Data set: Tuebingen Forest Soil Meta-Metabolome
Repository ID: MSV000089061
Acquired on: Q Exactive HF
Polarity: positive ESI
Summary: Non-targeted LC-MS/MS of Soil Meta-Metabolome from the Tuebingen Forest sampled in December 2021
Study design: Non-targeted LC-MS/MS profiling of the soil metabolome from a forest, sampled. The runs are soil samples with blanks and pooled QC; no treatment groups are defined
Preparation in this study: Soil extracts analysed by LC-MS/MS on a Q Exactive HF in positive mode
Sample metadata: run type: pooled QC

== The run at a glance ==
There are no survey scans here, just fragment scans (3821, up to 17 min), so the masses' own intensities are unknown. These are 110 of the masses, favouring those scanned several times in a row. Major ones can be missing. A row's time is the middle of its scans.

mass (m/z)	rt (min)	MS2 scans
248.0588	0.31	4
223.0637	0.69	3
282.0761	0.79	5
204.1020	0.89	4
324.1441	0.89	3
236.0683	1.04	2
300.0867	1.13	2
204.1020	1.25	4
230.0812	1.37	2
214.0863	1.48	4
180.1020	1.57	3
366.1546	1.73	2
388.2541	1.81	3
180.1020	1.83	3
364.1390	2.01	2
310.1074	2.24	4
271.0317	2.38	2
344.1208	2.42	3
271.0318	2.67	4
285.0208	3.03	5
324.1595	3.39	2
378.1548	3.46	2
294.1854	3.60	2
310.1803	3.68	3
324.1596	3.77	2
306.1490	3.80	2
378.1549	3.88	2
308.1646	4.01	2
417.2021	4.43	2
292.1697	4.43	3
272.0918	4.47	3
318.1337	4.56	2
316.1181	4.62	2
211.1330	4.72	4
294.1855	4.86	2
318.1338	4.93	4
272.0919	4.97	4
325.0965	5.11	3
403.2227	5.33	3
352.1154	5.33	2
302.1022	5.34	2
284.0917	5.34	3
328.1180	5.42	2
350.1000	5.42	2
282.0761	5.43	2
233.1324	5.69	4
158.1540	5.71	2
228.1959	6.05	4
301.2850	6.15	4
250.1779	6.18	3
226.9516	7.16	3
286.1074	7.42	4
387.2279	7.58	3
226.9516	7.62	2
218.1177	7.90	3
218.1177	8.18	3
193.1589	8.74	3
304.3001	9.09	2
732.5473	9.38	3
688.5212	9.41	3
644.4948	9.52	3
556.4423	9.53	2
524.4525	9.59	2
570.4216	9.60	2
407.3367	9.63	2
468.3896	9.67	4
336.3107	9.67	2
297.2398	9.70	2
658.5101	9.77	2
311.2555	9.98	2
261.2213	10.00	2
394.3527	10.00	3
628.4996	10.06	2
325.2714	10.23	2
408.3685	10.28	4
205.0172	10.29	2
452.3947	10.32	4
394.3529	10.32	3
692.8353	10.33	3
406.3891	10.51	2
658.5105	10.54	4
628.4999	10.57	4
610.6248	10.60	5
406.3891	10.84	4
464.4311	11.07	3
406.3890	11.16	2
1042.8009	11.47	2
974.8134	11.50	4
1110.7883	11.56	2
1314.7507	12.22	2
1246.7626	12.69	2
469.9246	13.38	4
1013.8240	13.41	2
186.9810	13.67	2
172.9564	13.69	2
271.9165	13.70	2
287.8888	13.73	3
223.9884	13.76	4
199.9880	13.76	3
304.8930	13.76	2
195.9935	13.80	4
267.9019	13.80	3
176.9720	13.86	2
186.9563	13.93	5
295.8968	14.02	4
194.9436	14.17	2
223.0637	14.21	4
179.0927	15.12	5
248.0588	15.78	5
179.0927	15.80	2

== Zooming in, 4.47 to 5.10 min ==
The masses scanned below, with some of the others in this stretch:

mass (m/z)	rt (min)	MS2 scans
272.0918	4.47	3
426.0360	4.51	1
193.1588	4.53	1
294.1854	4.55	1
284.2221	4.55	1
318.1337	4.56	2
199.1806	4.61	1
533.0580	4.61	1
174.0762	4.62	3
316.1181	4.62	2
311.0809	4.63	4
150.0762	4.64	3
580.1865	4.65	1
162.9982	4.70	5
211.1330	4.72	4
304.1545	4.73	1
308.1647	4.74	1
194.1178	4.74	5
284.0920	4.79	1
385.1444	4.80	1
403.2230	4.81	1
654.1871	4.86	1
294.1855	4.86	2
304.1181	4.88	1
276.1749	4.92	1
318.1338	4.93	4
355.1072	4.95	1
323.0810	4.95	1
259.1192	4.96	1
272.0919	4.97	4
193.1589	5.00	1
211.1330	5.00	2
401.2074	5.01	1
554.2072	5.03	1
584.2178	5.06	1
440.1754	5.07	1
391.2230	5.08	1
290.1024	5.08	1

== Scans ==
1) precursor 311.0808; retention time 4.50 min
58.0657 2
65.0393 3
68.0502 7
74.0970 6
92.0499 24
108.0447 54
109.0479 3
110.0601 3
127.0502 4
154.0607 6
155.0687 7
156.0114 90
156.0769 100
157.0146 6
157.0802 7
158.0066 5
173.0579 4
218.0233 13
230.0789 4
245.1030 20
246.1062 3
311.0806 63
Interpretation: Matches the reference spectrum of Sulfadimethoxine. Formula C12H14N4O4S, ion [M+H]+, structure COc1cc(NS(=O)(=O)c2ccc(N)cc2)nc(OC)n1. The isomer Sulfadoxine (COc1ncnc(NS(=O)(=O)c2ccc(N)cc2)c1OC) fits about as well. Class: Benzenoids / Benzene and substituted derivatives.
Fragment ions:
- 65.0393: C5H5+
- 68.0502: C4H6N+
- 92.0499: C6H6N+
- 108.0447: C6H6NO+
- 110.0601: C6H8NO+
- 127.0502: C5H7N2O2+
- 154.0607: C6H8N3O2+
- 156.0114: C6H6NO2S+
- 156.0769: C6H10N3O2+
- 218.0233: C6H8N3O4S+ loss of C6H7N
- 245.1030: C12H13N4O2+ loss of H2O2S
- 311.0806: precursor

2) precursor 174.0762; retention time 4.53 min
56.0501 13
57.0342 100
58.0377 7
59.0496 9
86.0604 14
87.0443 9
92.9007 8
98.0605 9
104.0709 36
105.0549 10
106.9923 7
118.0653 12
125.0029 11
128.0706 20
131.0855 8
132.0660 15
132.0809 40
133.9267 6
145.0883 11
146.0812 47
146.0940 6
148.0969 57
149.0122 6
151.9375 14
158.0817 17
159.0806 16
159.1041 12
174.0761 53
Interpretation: Composition C7H12NO4+; not identified further. Estimated probability 0.98.
Fragment ions:
- 56.0501: C3H6N+
- 57.0342: C3H5O+
- 59.0496: C3H7O+
- 86.0604: C4H8NO+ loss of C3H4O3
- 87.0443: C4H7O2+ loss of C3H5NO2
- 98.0605: C5H8NO+ loss of C2H4O3
- 104.0709: C4H10NO2+ loss of C3H2O2
- 105.0549: C4H9O3+ loss of C3H3NO
- 128.0706: C6H10NO2+ loss of CH2O2
- 132.0660: C5H10NO3+ loss of C2H2O
- 146.0812: C6H12NO3+ loss of CO
- 174.0761: precursor

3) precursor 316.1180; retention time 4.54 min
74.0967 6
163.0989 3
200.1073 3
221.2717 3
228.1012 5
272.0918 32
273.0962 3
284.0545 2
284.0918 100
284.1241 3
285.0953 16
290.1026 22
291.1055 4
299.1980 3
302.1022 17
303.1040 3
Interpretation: Likely formula C17H17NO5 ([M+H]+, ion C17H18NO5+). Estimated probability 0.90.
Fragment ions:
- 272.0918: C15H14NO4+ loss of C2H4O
- 284.0918: C16H14NO4+ loss of CH4O
- 290.1026: C15H16NO5+ loss of C2H2
- 302.1022: C16H16NO5+ loss of CH2

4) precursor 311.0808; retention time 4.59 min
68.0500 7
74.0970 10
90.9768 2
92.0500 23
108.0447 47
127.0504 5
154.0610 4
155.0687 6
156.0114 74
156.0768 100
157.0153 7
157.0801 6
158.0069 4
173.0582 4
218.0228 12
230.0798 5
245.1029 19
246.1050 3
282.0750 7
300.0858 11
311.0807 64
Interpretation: C12H14N4O4S, seen as [M+H]+. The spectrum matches Sulfadimethoxine, COc1cc(NS(=O)(=O)c2ccc(N)cc2)nc(OC)n1 (MSI level 2). Alternative with the same formula: Sulfadoxine (COc1ncnc(NS(=O)(=O)c2ccc(N)cc2)c1OC). Belongs to Benzene and substituted derivatives.
Fragment ions:
- 68.0500: C4H6N+
- 92.0500: C6H6N+
- 108.0447: C6H6NO+
- 127.0504: C5H7N2O2+
- 154.0610: C6H8N3O2+
- 156.0114: C6H6NO2S+
- 156.0768: C6H10N3O2+
- 218.0228: C6H8N3O4S+ loss of C6H7N
- 245.1029: C12H13N4O2+ loss of H2O2S
- 311.0807: precursor

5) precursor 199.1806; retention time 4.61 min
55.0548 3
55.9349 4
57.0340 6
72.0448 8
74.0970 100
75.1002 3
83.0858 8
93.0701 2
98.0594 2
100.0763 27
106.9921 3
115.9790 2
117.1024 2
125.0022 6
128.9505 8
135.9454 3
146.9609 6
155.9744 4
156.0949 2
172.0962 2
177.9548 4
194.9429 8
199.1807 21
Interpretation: Likely formula C11H22N2O ([M+H]+, ion C11H23N2O+). Estimated probability 0.97. Likely class: Organic carbonic acids and derivatives.
Chance of each structure for C11H22N2O [M+H]+:
- 0.45 3-cyclohexyl-1,1-diethylurea, CCN(CC)C(=O)NC1CCCCC1
- 0.55 other
Fragment ions:
- 57.0340: C3H5O+
- 72.0448: C3H6NO+
- 74.0970: C4H12N+
- 83.0858: C6H11+
- 100.0763: C5H10NO+ loss of C6H13N
- 199.1807: precursor

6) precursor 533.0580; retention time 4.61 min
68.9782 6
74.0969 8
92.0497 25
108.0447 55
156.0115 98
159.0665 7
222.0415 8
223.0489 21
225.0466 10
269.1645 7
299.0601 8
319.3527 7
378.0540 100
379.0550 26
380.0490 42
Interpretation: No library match. Formula: undetermined. Small ions: 159.0665 C8H7N4+, 108.0447 C6H6NO+, 92.0497 C6H6N+, 74.0969 C4H12N+.

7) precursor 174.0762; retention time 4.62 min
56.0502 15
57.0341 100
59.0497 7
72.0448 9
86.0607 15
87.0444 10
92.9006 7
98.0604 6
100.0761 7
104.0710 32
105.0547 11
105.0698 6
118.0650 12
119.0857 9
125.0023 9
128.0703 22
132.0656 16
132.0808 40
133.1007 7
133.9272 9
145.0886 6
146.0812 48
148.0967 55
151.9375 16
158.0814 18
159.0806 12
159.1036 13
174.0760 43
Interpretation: Composition C7H12NO4+; not identified further. Estimated probability 0.98.
Fragment ions:
- 56.0502: C3H6N+
- 57.0341: C3H5O+
- 59.0497: C3H7O+
- 72.0448: C3H6NO+
- 86.0607: C4H8NO+ loss of C3H4O3
- 87.0444: C4H7O2+ loss of C3H5NO2
- 98.0604: C5H8NO+ loss of C2H4O3
- 100.0761: C5H10NO+ loss of C2H2O3
- 104.0710: C4H10NO2+ loss of C3H2O2
- 105.0547: C4H9O3+ loss of C3H3NO
- 128.0703: C6H10NO2+ loss of CH2O2
- 132.0656: C5H10NO3+ loss of C2H2O
- 146.0812: C6H12NO3+ loss of CO
- 174.0760: precursor

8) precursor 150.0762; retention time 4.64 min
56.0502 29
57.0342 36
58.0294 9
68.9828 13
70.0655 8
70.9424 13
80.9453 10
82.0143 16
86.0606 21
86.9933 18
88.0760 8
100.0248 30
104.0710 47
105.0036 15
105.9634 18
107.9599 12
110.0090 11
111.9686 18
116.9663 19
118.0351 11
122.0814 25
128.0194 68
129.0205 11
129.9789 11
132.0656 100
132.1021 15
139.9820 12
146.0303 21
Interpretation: Likely formula C5H11NO4 ([M+H]+, ion C5H12NO4+). Much of the strong signal is not assigned to this ion.

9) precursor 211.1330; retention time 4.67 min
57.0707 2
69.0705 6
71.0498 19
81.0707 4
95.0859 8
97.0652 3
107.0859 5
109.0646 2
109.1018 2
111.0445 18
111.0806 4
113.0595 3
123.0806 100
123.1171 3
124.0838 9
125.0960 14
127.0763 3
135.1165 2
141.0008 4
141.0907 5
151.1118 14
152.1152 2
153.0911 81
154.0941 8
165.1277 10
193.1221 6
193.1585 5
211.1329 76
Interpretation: Composition C12H19O3+; not identified further. Estimated probability 1.00.
Fragment ions:
- 69.0705: C5H9+
- 71.0498: C4H7O+
- 95.0859: C7H11+
- 107.0859: C8H11+
- 111.0445: C6H7O2+
- 111.0806: C7H11O+
- 123.0806: C8H11O+ loss of C4H8O2
- 125.0960: C8H13O+ loss of C4H6O2
- 141.0907: C8H13O2+ loss of C4H6O
- 151.1118: C10H15O+ loss of C2H4O2
- 153.0911: C9H13O2+ loss of C3H6O
- 165.1277: C11H17O+ loss of CH2O2
- 193.1221: C12H17O2+ loss of H2O
- 211.1329: precursor

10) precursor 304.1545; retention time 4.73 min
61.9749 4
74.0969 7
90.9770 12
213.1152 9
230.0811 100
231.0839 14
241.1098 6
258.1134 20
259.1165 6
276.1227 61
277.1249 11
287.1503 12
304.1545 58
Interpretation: Likely formula C17H21NO4 ([M+H]+, ion C17H22NO4+). Estimated probability 0.82.
Fragment ions:
- 74.0969: C4H12N+
- 230.0811: C13H12NO3+ loss of C4H10O
- 258.1134: C15H16NO3+ loss of C2H6O
- 276.1227: C15H18NO4+ loss of C2H4
- 304.1545: precursor

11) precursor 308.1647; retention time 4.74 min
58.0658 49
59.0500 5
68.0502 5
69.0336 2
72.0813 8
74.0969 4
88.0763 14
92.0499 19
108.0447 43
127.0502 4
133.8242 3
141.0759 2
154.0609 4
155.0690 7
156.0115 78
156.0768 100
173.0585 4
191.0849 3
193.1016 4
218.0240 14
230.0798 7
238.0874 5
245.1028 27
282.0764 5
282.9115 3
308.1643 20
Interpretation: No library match. Formula: undetermined. Small ions: 108.0447 C6H6NO+, 92.0499 C6H6N+, 88.0763 C4H10NO+, 72.0813 C4H10N+.

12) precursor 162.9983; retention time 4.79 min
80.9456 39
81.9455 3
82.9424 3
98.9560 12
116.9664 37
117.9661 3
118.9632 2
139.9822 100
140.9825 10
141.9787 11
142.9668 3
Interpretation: Reads as inorganic or metal-containing ion. Estimated probability 0.80.

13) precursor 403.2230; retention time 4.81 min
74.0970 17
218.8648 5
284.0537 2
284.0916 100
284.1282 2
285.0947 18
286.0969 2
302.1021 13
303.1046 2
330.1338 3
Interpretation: Ion formula probably C22H31N2O5+. Much of the strong signal is not assigned to this ion.

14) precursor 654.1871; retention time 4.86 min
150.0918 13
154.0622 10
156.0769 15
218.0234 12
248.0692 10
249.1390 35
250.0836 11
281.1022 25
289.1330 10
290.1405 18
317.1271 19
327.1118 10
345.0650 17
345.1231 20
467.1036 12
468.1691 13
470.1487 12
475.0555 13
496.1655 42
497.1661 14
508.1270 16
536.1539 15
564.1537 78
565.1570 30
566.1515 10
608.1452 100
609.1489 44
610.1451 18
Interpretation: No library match. Formula: undetermined. Neutral losses: C2H6O to 608.1452. Small ions: 156.0769 C6H10N3O2+, 150.0918 C9H12NO+.

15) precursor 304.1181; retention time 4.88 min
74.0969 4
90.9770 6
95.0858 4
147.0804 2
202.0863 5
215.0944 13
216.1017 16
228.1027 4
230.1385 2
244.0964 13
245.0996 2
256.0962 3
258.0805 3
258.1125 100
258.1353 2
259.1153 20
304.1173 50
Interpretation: Likely formula C16H17NO5 ([M+H]+, ion C16H18NO5+). Estimated probability 0.90.
Fragment ions:
- 74.0969: C4H12N+
- 202.0863: C12H12NO2+
- 215.0944: C13H13NO2+•
- 216.1017: C13H14NO2+ loss of C3H4O3
- 244.0964: C14H14NO3+ loss of C2H4O2
- 258.1125: C15H16NO3+ loss of CH2O2
- 304.1173: precursor

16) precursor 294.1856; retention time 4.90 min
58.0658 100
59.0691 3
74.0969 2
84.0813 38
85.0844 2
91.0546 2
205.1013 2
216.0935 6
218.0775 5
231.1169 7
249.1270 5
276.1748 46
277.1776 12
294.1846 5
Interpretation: Tentatively E-10-Hydroxyamitriptyline, CN(C)CCC=C1c2ccccc2CC(O)c2ccccc21 (C20H23NO, [M+H]+). Estimated probability 0.69. Likely class: Dibenzocycloheptenes.
Chance of each structure for C20H23NO [M+H]+:
- 0.69 E-10-Hydroxyamitriptyline, CN(C)CCC=C1c2ccccc2CC(O)c2ccccc21
- 0.07 CN(C)CCCC1(O)c2ccccc2C=Cc2ccccc21
- 0.24 other
Fragment ions:
- 58.0658: C3H8N+
- 84.0813: C5H10N+
- 231.1169: C18H15+
- 249.1270: C18H17O+ loss of C2H7N
- 276.1748: C20H22N+ loss of H2O
- 294.1846: precursor

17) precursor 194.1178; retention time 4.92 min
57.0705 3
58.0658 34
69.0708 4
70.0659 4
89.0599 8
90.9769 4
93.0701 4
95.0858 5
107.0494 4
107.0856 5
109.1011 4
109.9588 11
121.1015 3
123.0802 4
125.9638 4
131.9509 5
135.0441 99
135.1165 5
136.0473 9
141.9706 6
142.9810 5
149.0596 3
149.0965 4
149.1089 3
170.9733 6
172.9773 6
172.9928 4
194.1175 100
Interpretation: Ion formula probably C11H16NO2+. Estimated probability 0.66.
Chance of each structure for C11H16NO2 [M]+:
- 0.47 (3-carboxyphenyl)methyl-trimethylazanium, C[N+](C)(C)Cc1cccc(C(=O)O)c1
- 0.05 (4-carboxyphenyl)methyl-trimethylazanium, C[N+](C)(C)Cc1ccc(C(=O)O)cc1
- 0.48 other
Fragment ions:
- 58.0658: C3H8N+
- 69.0708: C5H9+
- 93.0701: C7H9+
- 95.0858: C7H11+ loss of C4H5NO2
- 107.0494: C7H7O+ loss of C4H9NO
- 107.0856: C8H11+ loss of C3H5NO2
- 135.0441: C8H7O2+ loss of C3H9N
- 135.1165: C10H15+ loss of CHNO2
- 194.1175: precursor

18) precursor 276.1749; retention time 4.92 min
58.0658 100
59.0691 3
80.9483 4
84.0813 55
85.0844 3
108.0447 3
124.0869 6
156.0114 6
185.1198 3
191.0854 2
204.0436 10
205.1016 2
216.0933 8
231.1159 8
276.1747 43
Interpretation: Tentatively cyclobenzaprine, CN(C)CCC=C1c2ccccc2C=Cc2ccccc21 (C20H21N, [M+H]+). Estimated probability 0.53. Likely class: Dibenzocycloheptenes.
Chance of each structure:
- 0.53 cyclobenzaprine, CN(C)CCC=C1c2ccccc2C=Cc2ccccc21 as [M+H]+
- 0.12 E-10-Hydroxyamitriptyline, CN(C)CCC=C1c2ccccc2CC(O)c2ccccc21 as [M+H-H2O]+
- 0.35 other
Fragment ions:
- 58.0658: C3H8N+
- 84.0813: C5H10N+
- 276.1747: precursor

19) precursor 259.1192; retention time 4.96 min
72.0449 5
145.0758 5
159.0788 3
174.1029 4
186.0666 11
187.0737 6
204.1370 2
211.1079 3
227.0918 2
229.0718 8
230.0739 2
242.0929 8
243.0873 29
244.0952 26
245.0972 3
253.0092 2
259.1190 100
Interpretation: Likely formula C13H14N4O2 ([M+H]+, ion C13H15N4O2+). Estimated probability 0.84.
Fragment ions:
- 72.0449: C3H6NO+
- 145.0758: C9H9N2+
- 159.0788: C9H9N3+•
- 174.1029: C10H12N3+ loss of C3H3NO2
- 186.0666: C10H8N3O+ loss of C3H7NO
- 187.0737: C10H9N3O+•
- 229.0718: C11H9N4O2+ loss of C2H6
- 242.0929: C13H12N3O2+ loss of NH3
- 243.0873: C12H11N4O2+ loss of CH4
- 244.0952: C12H12N4O2+•
- 259.1190: precursor

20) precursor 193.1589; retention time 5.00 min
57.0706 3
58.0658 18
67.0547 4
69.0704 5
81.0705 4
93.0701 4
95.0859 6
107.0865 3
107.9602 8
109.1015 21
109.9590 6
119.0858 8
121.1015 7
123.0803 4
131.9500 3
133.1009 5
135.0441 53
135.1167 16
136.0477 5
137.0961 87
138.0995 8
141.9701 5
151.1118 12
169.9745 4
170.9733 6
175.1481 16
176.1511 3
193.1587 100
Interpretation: Likely formula C13H20O ([M+H]+, ion C13H21O+). Estimated probability 0.79.
Fragment ions:
- 67.0547: C5H7+
- 69.0704: C5H9+
- 81.0705: C6H9+
- 93.0701: C7H9+
- 95.0859: C7H11+ loss of C6H10O
- 109.1015: C8H13+ loss of C5H8O
- 119.0858: C9H11+ loss of C4H10O
- 121.1015: C9H13+ loss of C4H8O
- 123.0803: C8H11O+ loss of C5H10
- 133.1009: C10H13+ loss of C3H8O
- 135.1167: C10H15+ loss of C3H6O
- 137.0961: C9H13O+ loss of C4H8
- 151.1118: C10H15O+ loss of C3H6
- 175.1481: C13H19+ loss of H2O
- 193.1587: precursor

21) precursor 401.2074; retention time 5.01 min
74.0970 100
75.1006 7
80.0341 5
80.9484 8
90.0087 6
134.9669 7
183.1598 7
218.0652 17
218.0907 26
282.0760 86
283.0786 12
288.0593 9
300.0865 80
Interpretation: Ion formula probably C22H29N2O5+. Estimated probability 0.57.
Fragment ions:
- 74.0970: C4H12N+
- 80.0341: CH6NO3+
- 300.0865: C16H14NO5+

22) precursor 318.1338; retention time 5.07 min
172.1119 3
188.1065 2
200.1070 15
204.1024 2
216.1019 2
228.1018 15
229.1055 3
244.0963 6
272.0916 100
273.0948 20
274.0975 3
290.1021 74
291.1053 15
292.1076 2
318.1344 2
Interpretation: Likely formula C17H19NO5 ([M+H]+, ion C17H20NO5+). Estimated probability 0.87.
Fragment ions:
- 200.1070: C13H14NO+
- 228.1018: C14H14NO2+ loss of C3H6O3
- 244.0963: C14H14NO3+ loss of C3H6O2
- 272.0916: C15H14NO4+ loss of C2H6O
- 290.1021: C15H16NO5+ loss of C2H4
- 318.1344: precursor

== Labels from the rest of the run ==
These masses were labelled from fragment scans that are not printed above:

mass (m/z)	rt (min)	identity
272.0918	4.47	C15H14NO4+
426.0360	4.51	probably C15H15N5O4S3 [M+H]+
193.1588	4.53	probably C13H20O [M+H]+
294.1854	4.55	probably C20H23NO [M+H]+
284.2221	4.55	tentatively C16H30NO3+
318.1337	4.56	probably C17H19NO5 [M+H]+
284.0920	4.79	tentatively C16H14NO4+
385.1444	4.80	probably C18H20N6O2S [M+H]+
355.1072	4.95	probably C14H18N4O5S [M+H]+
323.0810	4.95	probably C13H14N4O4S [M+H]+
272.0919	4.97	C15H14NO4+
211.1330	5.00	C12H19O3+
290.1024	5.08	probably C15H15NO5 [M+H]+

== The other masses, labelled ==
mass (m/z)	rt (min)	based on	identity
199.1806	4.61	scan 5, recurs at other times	probably C11H22N2O [M+H]+ (perhaps background, or a peak's tail)
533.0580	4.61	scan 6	not assigned
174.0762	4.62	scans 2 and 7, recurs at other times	C7H12NO4+ (perhaps background, or a peak's tail)
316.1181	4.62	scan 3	probably C17H17NO5 [M+H]+
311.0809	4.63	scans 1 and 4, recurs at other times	putatively Sulfadimethoxine or an isomer, C12H14N4O4S [M+H]+, often an added standard (perhaps background, or a peak's tail)
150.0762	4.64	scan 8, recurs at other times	probably C5H11NO4 [M+H]+ (the spectrum may be mixed) (perhaps background, or a peak's tail)
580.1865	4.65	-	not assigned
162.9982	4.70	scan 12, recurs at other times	probably an inorganic or metal-containing ion (perhaps background, or a peak's tail)
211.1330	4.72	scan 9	C12H19O3+
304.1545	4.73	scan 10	probably C17H21NO4 [M+H]+
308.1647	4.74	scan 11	not assigned
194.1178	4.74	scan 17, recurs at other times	tentatively C11H16NO2+ (perhaps background, or a peak's tail)
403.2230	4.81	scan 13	tentatively C22H31N2O5+ (the spectrum may be mixed)
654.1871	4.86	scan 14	not assigned
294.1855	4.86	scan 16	tentatively E-10-Hydroxyamitriptyline, C20H23NO [M+H]+
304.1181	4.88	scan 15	probably C16H17NO5 [M+H]+
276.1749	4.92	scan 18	tentatively cyclobenzaprine, C20H21N [M+H]+
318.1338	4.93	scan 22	probably C17H19NO5 [M+H]+
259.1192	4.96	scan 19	probably C13H14N4O2 [M+H]+
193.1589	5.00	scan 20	probably C13H20O [M+H]+
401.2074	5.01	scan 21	tentatively C22H29N2O5+
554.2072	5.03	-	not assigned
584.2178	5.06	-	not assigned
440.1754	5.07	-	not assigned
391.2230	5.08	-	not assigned